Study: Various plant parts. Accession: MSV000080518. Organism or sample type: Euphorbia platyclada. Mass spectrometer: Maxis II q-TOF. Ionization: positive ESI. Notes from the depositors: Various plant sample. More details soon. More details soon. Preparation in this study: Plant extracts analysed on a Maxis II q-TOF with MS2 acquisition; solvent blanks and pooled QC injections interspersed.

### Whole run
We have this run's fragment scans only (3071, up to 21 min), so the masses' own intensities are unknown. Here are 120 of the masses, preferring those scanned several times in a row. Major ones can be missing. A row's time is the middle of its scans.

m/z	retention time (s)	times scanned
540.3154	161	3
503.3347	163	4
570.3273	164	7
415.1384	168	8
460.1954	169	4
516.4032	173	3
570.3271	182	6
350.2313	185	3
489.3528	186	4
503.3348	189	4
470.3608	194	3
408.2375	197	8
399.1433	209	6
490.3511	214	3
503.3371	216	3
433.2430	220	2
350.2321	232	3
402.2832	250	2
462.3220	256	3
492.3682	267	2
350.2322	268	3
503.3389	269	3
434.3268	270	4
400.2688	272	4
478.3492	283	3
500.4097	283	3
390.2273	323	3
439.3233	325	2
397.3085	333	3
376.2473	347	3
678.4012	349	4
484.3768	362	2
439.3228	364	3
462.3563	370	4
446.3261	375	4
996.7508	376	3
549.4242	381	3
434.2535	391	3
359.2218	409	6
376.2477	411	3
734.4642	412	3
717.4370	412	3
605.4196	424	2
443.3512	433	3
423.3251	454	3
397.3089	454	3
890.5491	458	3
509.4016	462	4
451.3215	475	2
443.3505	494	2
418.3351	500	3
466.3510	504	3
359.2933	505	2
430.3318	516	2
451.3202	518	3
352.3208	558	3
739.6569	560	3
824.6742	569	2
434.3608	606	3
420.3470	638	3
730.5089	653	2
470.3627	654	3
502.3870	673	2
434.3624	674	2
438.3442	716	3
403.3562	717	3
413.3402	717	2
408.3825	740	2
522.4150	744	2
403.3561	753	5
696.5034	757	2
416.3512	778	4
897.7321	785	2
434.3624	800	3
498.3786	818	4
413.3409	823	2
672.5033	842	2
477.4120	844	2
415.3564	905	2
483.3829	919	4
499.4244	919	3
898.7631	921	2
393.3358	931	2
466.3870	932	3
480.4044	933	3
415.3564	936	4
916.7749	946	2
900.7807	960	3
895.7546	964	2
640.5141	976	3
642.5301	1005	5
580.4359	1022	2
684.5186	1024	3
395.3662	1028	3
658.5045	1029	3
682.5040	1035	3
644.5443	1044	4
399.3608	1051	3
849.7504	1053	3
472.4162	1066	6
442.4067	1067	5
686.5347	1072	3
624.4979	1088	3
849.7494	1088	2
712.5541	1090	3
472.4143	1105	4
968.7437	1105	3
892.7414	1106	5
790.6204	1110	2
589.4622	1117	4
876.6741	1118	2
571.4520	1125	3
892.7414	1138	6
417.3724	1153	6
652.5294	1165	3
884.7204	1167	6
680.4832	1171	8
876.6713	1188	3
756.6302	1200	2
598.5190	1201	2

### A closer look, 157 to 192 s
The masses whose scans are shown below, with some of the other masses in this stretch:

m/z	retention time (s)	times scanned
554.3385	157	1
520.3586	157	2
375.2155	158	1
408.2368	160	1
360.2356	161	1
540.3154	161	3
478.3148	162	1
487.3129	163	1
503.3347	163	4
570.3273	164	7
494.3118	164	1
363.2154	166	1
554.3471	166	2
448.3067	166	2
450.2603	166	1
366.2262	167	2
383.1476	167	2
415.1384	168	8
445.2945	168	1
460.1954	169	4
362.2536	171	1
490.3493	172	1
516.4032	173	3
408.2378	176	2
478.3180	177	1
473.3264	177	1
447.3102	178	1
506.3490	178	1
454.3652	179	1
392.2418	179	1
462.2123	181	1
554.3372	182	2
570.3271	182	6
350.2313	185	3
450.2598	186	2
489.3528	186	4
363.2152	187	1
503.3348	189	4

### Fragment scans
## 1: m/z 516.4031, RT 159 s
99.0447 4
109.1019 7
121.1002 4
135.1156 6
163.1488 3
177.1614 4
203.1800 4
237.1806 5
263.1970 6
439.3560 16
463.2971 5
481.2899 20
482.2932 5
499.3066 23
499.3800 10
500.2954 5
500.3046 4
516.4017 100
Ion C32H54NO4+, likely [M+NH4]+ of C32H50O4; structure open.

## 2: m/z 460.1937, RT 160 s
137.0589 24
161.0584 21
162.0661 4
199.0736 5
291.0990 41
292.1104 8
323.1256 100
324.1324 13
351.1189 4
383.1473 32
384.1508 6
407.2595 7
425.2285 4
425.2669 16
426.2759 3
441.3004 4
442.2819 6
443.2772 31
[M+NH4]+ of C24H26O8; best candidate, uncertain: Dimeric coniferyl acetate, COc1cc(C2Oc3c(OC)cc(C=CCOC(C)=O)cc3C2COC(C)=O)ccc1O. (p = 0.55).
Peak formulas, by exact mass:
  383.1473: C22H23O6+ loss of C2H7NO2
  323.1256: C20H19O4+
  199.0736: C13H11O2+
  161.0584: C10H9O2+
  137.0589: C8H9O2+
Candidates for C24H26O8 [M+NH4]+, with the chance of each:
  0.55 Dimeric coniferyl acetate, COc1cc(C2Oc3c(OC)cc(C=CCOC(C)=O)cc3C2COC(C)=O)ccc1O
  0.45 not listed

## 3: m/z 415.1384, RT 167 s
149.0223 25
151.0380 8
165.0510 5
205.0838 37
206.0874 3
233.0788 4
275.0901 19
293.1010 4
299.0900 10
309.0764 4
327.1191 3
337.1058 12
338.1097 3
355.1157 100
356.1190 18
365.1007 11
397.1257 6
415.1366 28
Ion C22H23O8+, likely [M+H]+ of C22H22O8; structure open. (p = 0.88).
Peak formulas, by exact mass:
  415.1366: precursor
  397.1257: C22H21O7+ loss of H2O
  365.1007: C21H17O6+
  355.1157: C20H19O6+ loss of C2H4O2
  337.1058: C20H17O5+ loss of C2H6O3
  309.0764: C18H13O5+
  299.0900: C17H15O5+
  275.0901: C15H15O5+
  233.0788: C13H13O4+
  205.0838: C12H13O3+
  151.0380: C8H7O3+
  149.0223: C8H5O3+

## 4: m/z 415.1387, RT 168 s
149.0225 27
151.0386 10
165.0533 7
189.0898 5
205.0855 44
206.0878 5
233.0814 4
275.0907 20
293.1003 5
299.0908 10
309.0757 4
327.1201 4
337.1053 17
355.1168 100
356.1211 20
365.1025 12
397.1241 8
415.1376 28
Ion C22H23O8+, likely [M+H]+ of C22H22O8; structure open. (p = 0.88).
Peak formulas, by exact mass:
  415.1376: precursor
  397.1241: C22H21O7+ loss of H2O
  365.1025: C21H17O6+
  355.1168: C20H19O6+ loss of C2H4O2
  337.1053: C20H17O5+ loss of C2H6O3
  299.0908: C17H15O5+
  293.1003: C15H17O6+
  275.0907: C15H15O5+
  233.0814: C13H13O4+
  205.0855: C12H13O3+
  189.0898: C12H13O2+
  165.0533: C9H9O3+
  151.0386: C8H7O3+
  149.0225: C8H5O3+

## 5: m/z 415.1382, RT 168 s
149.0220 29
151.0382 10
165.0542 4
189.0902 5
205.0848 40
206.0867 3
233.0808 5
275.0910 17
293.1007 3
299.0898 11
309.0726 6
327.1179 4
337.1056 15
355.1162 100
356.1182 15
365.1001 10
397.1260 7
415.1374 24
Ion C22H23O8+, likely [M+H]+ of C22H22O8; structure open. (p = 0.88).
Peak formulas, by exact mass:
  415.1374: precursor
  397.1260: C22H21O7+ loss of H2O
  365.1001: C21H17O6+
  355.1162: C20H19O6+ loss of C2H4O2
  337.1056: C20H17O5+ loss of C2H6O3
  309.0726: C18H13O5+
  299.0898: C17H15O5+
  275.0910: C15H15O5+
  233.0808: C13H13O4+
  205.0848: C12H13O3+
  189.0902: C12H13O2+
  165.0542: C9H9O3+
  151.0382: C8H7O3+
  149.0220: C8H5O3+

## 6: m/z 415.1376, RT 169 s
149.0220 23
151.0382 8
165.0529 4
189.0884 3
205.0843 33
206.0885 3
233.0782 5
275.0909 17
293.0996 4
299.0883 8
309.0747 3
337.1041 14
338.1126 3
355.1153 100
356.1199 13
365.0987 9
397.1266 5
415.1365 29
Ion C22H23O8+, likely [M+H]+ of C22H22O8; structure open. (p = 0.88).
Peak formulas, by exact mass:
  415.1365: precursor
  397.1266: C22H21O7+ loss of H2O
  365.0987: C21H17O6+
  355.1153: C20H19O6+ loss of C2H4O2
  337.1041: C20H17O5+ loss of C2H6O3
  299.0883: C17H15O5+
  275.0909: C15H15O5+
  233.0782: C13H13O4+
  205.0843: C12H13O3+
  165.0529: C9H9O3+
  151.0382: C8H7O3+
  149.0220: C8H5O3+

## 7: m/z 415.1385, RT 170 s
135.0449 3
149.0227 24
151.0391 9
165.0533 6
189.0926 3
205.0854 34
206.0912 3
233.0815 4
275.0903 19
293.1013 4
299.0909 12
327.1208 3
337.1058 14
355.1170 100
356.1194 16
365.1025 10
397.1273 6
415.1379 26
Ion C22H23O8+, likely [M+H]+ of C22H22O8; structure open. (p = 0.88).
Peak formulas, by exact mass:
  415.1379: precursor
  397.1273: C22H21O7+ loss of H2O
  365.1025: C21H17O6+
  355.1170: C20H19O6+ loss of C2H4O2
  337.1058: C20H17O5+ loss of C2H6O3
  299.0909: C17H15O5+
  275.0903: C15H15O5+
  233.0815: C13H13O4+
  205.0854: C12H13O3+
  165.0533: C9H9O3+
  151.0391: C8H7O3+
  149.0227: C8H5O3+

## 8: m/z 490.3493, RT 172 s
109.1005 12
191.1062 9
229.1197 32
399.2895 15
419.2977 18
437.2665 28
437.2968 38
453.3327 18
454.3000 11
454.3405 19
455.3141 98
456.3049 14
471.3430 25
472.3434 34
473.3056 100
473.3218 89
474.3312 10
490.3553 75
Mass differences fit NH3 to 473.3218, H2O + NH3 to 455.3141, C3H9NO2 to 399.2895.

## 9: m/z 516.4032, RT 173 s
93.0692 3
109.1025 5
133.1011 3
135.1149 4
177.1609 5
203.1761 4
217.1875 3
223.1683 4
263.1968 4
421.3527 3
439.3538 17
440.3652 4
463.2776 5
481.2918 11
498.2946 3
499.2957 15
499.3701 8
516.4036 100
Best ion formula, uncertain: C30H55NNaO4+. This ion alone may not settle the call. (p = 0.83).
Peak formulas, by exact mass:
  516.4036: precursor
  499.3701: C30H52NaO4+ loss of NH3
  263.1968: C15H28NaO2+
  109.1025: C8H13+

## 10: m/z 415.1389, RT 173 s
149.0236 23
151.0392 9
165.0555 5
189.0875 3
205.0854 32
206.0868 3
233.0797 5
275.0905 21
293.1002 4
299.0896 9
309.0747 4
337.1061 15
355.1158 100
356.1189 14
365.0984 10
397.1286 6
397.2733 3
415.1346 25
Ion C22H23O8+, likely [M+H]+ of C22H22O8; structure open. (p = 0.88).
Peak formulas, by exact mass:
  415.1346: precursor
  397.1286: C22H21O7+ loss of H2O
  365.0984: C21H17O6+
  355.1158: C20H19O6+ loss of C2H4O2
  337.1061: C20H17O5+ loss of C2H6O3
  299.0896: C17H15O5+
  293.1002: C15H17O6+
  275.0905: C15H15O5+
  233.0797: C13H13O4+
  205.0854: C12H13O3+
  165.0555: C9H9O3+
  151.0392: C8H7O3+
  149.0236: C8H5O3+

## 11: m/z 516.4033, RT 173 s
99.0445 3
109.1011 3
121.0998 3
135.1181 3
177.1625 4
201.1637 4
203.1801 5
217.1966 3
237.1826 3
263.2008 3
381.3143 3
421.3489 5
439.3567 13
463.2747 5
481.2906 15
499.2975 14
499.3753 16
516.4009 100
Ion C32H54NO4+, likely [M+NH4]+ of C32H50O4; structure open. (p = 0.83).
Peak formulas, by exact mass:
  516.4009: precursor
  499.3753: C32H51O4+ loss of NH3
  439.3567: C30H47O2+ loss of C2H7NO2
  421.3489: C30H45O+
  381.3143: C27H41O+
  263.2008: C17H27O2+
  237.1826: C15H25O2+
  201.1637: C15H21+
  135.1181: C10H15+
  109.1011: C8H13+
  99.0445: C5H7O2+

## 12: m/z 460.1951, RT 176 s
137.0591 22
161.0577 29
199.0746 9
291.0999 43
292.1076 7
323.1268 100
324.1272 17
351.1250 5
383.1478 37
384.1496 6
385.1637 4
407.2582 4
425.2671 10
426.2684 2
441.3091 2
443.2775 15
[M+NH4]+ of C24H26O8; best candidate, uncertain: Dimeric coniferyl acetate, COc1cc(C2Oc3c(OC)cc(C=CCOC(C)=O)cc3C2COC(C)=O)ccc1O. (p = 0.57).
Peak formulas, by exact mass:
  383.1478: C22H23O6+ loss of C2H7NO2
  351.1250: C21H19O5+
  323.1268: C20H19O4+
  199.0746: C13H11O2+
  161.0577: C10H9O2+
  137.0591: C8H9O2+
Candidates for C24H26O8 [M+NH4]+, with the chance of each:
  0.57 Dimeric coniferyl acetate, COc1cc(C2Oc3c(OC)cc(C=CCOC(C)=O)cc3C2COC(C)=O)ccc1O
  0.43 not listed

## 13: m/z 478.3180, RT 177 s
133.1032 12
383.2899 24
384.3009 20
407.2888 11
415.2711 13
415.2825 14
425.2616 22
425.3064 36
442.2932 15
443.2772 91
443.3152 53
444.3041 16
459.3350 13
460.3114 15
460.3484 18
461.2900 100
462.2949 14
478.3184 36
Best ion formula, uncertain: C27H44NO6+. (p = 0.57).
Peak formulas, by exact mass:
  478.3184: precursor
  461.2900: C27H41O6+ loss of NH3
  443.2772: C27H39O5+ loss of H2O + NH3
  442.2932: C27H40NO4+ loss of 2 H2O
  415.2825: C26H39O4+ loss of CH5NO2
  383.2899: C26H39O2+ loss of CH5NO4

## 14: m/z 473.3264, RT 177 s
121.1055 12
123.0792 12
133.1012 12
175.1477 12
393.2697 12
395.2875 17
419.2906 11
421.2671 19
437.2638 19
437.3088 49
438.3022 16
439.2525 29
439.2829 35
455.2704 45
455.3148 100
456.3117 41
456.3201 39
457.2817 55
Mass differences fit H2O to 455.3148, 3 H2O to 419.2906.

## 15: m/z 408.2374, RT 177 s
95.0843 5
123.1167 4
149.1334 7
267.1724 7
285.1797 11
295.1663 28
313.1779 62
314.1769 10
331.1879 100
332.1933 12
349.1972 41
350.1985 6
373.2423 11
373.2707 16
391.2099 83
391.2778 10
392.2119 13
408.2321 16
Ion C22H34NO6+, likely [M+NH4]+ of C22H30O6; structure open. (p = 0.99).
Peak formulas, by exact mass:
  391.2099: C22H31O6+ loss of NH3
  349.1972: C20H29O5+ loss of C2H5NO
  331.1879: C20H27O4+ loss of C2H7NO2
  314.1769: C19H24NO3+
  313.1779: C20H25O3+
  295.1663: C20H23O2+
  267.1724: C19H23O+
  123.1167: C9H15+
  95.0843: C7H11+

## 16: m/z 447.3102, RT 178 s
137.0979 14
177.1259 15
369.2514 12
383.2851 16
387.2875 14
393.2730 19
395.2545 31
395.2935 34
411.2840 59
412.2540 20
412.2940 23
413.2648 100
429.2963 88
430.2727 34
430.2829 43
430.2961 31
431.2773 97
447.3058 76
Best ion formula, uncertain: C27H43O5+. (p = 0.57). Likely class: Steroids and steroid derivatives.
Peak formulas, by exact mass:
  447.3058: precursor
  431.2773: C26H39O5+ loss of CH4
  429.2963: C27H41O4+ loss of H2O
  413.2648: C26H37O4+
  411.2840: C27H39O3+ loss of 2 H2O
  395.2545: C26H35O3+
  387.2875: C25H39O3+ loss of C2H4O2
  177.1259: C12H17O+
Candidates for C27H42O5 [M+H]+, with the chance of each:
  0.48 CC(CCC(=O)O)C1CCC2(C)C3C(=O)CC4C(C)(C)C(O)CCC4(C)C3C(=O)CC12C
  0.52 not listed

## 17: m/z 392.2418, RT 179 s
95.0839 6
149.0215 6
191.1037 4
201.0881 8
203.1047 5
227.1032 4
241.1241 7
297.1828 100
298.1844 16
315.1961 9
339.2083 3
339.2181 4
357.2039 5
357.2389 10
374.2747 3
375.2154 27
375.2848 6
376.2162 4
Ion C22H34NO5+, likely [M+NH4]+ of C22H30O5; structure open. (p = 0.95).
Peak formulas, by exact mass:
  375.2154: C22H31O5+ loss of NH3
  357.2039: C22H29O4+ loss of H2O + NH3
  315.1961: C20H27O3+ loss of C2H7NO2
  297.1828: C20H25O2+
  203.1047: C13H15O2+
  149.0215: C8H5O3+
  95.0839: C7H11+

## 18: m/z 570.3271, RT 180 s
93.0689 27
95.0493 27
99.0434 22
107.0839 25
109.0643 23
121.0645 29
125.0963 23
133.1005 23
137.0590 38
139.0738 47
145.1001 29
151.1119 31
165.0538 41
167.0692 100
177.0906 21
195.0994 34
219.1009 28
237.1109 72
Best ion formula, uncertain: C29H48NO10+. (p = 0.76).
Peak formulas, by exact mass:
  237.1109: C13H17O4+
  219.1009: C13H15O3+
  195.0994: C11H15O3+
  177.0906: C11H13O2+
  167.0692: C9H11O3+
  165.0538: C9H9O3+
  151.1119: C10H15O+
  145.1001: C11H13+
  139.0738: C8H11O2+
  137.0590: C8H9O2+
  125.0963: C8H13O+
  121.0645: C8H9O+
  109.0643: C7H9O+
  107.0839: C8H11+
  99.0434: C5H7O2+
  95.0493: C6H7O+
  93.0689: C7H9+

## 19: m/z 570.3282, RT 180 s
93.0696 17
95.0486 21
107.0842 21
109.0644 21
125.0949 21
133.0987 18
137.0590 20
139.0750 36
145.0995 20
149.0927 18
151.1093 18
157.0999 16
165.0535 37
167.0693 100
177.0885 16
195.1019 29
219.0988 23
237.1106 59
Best ion formula, uncertain: C29H48NO10+. (p = 0.76).
Peak formulas, by exact mass:
  237.1106: C13H17O4+
  219.0988: C13H15O3+
  195.1019: C11H15O3+
  167.0693: C9H11O3+
  165.0535: C9H9O3+
  157.0999: C12H13+
  145.0995: C11H13+
  139.0750: C8H11O2+
  137.0590: C8H9O2+
  125.0949: C8H13O+
  109.0644: C7H9O+
  107.0842: C8H11+
  95.0486: C6H7O+
  93.0696: C7H9+

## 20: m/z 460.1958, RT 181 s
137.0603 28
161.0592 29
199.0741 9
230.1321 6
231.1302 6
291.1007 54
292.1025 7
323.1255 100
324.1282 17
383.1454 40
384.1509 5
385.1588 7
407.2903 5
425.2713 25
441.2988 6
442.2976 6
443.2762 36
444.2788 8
[M+NH4]+ of C24H26O8; best candidate, uncertain: Dimeric coniferyl acetate, COc1cc(C2Oc3c(OC)cc(C=CCOC(C)=O)cc3C2COC(C)=O)ccc1O. (p = 0.55).
Peak formulas, by exact mass:
  383.1454: C22H23O6+ loss of C2H7NO2
  323.1255: C20H19O4+
  199.0741: C13H11O2+
  161.0592: C10H9O2+
  137.0603: C8H9O2+
Candidates for C24H26O8 [M+NH4]+, with the chance of each:
  0.55 Dimeric coniferyl acetate, COc1cc(C2Oc3c(OC)cc(C=CCOC(C)=O)cc3C2COC(C)=O)ccc1O
  0.45 not listed

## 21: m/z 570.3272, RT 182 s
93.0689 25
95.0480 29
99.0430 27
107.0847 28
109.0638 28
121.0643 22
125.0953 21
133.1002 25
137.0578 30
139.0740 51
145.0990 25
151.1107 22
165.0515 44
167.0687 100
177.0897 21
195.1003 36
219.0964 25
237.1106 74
Best ion formula, uncertain: C29H48NO10+. (p = 0.76).
Peak formulas, by exact mass:
  237.1106: C13H17O4+
  195.1003: C11H15O3+
  177.0897: C11H13O2+
  167.0687: C9H11O3+
  151.1107: C10H15O+
  145.0990: C11H13+
  139.0740: C8H11O2+
  137.0578: C8H9O2+
  125.0953: C8H13O+
  121.0643: C8H9O+
  109.0638: C7H9O+
  107.0847: C8H11+
  99.0430: C5H7O2+
  95.0480: C6H7O+
  93.0689: C7H9+

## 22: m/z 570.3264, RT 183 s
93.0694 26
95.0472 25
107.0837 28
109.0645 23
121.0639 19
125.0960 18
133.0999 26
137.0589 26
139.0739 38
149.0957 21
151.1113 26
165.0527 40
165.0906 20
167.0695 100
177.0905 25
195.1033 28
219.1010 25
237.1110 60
Best ion formula, uncertain: C29H48NO10+. (p = 0.76).
Peak formulas, by exact mass:
  237.1110: C13H17O4+
  219.1010: C13H15O3+
  177.0905: C11H13O2+
  167.0695: C9H11O3+
  165.0906: C10H13O2+
  165.0527: C9H9O3+
  151.1113: C10H15O+
  149.0957: C10H13O+
  139.0739: C8H11O2+
  137.0589: C8H9O2+
  125.0960: C8H13O+
  121.0639: C8H9O+
  109.0645: C7H9O+
  107.0837: C8H11+
  95.0472: C6H7O+
  93.0694: C7H9+

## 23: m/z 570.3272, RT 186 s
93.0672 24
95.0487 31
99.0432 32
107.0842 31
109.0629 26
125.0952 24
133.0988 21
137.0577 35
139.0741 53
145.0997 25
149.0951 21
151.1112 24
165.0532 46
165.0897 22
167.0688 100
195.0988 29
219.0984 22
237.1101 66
Best ion formula, uncertain: C29H48NO10+. (p = 0.76).
Peak formulas, by exact mass:
  237.1101: C13H17O4+
  167.0688: C9H11O3+
  165.0897: C10H13O2+
  165.0532: C9H9O3+
  151.1112: C10H15O+
  149.0951: C10H13O+
  145.0997: C11H13+
  139.0741: C8H11O2+
  137.0577: C8H9O2+
  125.0952: C8H13O+
  109.0629: C7H9O+
  107.0842: C8H11+
  99.0432: C5H7O2+
  95.0487: C6H7O+

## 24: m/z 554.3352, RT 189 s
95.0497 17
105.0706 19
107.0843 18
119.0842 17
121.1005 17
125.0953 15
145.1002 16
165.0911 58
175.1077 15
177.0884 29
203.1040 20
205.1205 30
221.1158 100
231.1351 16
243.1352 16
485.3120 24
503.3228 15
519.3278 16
Ion C29H48NO9+, likely [M+NH4]+ of C29H44O9; structure open. (p = 0.90).
Peak formulas, by exact mass:
  485.3120: C26H45O8+ loss of C3H3NO
  243.1352: C16H19O2+
  231.1351: C15H19O2+
  221.1158: C13H17O3+
  205.1205: C13H17O2+
  203.1040: C13H15O2+
  165.0911: C10H13O2+
  145.1002: C11H13+
  125.0953: C8H13O+
  119.0842: C9H11+
  107.0843: C8H11+
  105.0706: C8H9+
  95.0497: C6H7O+

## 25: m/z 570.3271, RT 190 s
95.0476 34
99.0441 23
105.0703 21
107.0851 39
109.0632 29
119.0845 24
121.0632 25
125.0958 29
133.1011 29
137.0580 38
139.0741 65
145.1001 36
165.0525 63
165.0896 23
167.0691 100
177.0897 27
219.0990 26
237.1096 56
Best ion formula, uncertain: C29H48NO10+. (p = 0.76).
Peak formulas, by exact mass:
  237.1096: C13H17O4+
  219.0990: C13H15O3+
  177.0897: C11H13O2+
  167.0691: C9H11O3+
  165.0896: C10H13O2+
  165.0525: C9H9O3+
  145.1001: C11H13+
  139.0741: C8H11O2+
  137.0580: C8H9O2+
  125.0958: C8H13O+
  121.0632: C8H9O+
  119.0845: C9H11+
  109.0632: C7H9O+
  107.0851: C8H11+
  105.0703: C8H9+
  99.0441: C5H7O2+
  95.0476: C6H7O+

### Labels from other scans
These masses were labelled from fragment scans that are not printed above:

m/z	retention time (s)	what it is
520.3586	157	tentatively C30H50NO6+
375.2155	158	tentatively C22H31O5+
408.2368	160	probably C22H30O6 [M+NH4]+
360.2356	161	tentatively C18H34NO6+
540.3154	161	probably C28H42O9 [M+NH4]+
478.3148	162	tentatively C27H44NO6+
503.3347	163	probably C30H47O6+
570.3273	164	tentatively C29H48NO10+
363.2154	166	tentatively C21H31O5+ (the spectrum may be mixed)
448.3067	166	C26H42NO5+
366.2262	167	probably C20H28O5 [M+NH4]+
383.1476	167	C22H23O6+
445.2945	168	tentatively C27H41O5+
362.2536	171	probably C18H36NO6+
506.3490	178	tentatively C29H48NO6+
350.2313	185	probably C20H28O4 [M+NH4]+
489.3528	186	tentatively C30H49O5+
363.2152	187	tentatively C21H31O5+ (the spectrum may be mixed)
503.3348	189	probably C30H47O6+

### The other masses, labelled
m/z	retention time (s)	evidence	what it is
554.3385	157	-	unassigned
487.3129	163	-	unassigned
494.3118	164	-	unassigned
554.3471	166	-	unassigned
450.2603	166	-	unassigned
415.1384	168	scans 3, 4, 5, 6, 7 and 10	probably C22H22O8 [M+H]+
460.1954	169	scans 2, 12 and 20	tentatively Dimeric coniferyl acetate, C24H26O8 [M+NH4]+
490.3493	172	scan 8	unassigned
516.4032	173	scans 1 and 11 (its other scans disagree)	probably C32H50O4 [M+NH4]+
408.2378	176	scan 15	probably C22H30O6 [M+NH4]+
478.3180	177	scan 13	tentatively C27H44NO6+
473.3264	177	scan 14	unassigned
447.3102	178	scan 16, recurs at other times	tentatively C27H43O5+ (perhaps background, or a peak's tail)
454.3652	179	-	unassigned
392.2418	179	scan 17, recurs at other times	probably C22H30O5 [M+NH4]+ (perhaps background, or a peak's tail)
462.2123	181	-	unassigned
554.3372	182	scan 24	probably C29H44O9 [M+NH4]+
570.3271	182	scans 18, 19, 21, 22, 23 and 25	tentatively C29H48NO10+
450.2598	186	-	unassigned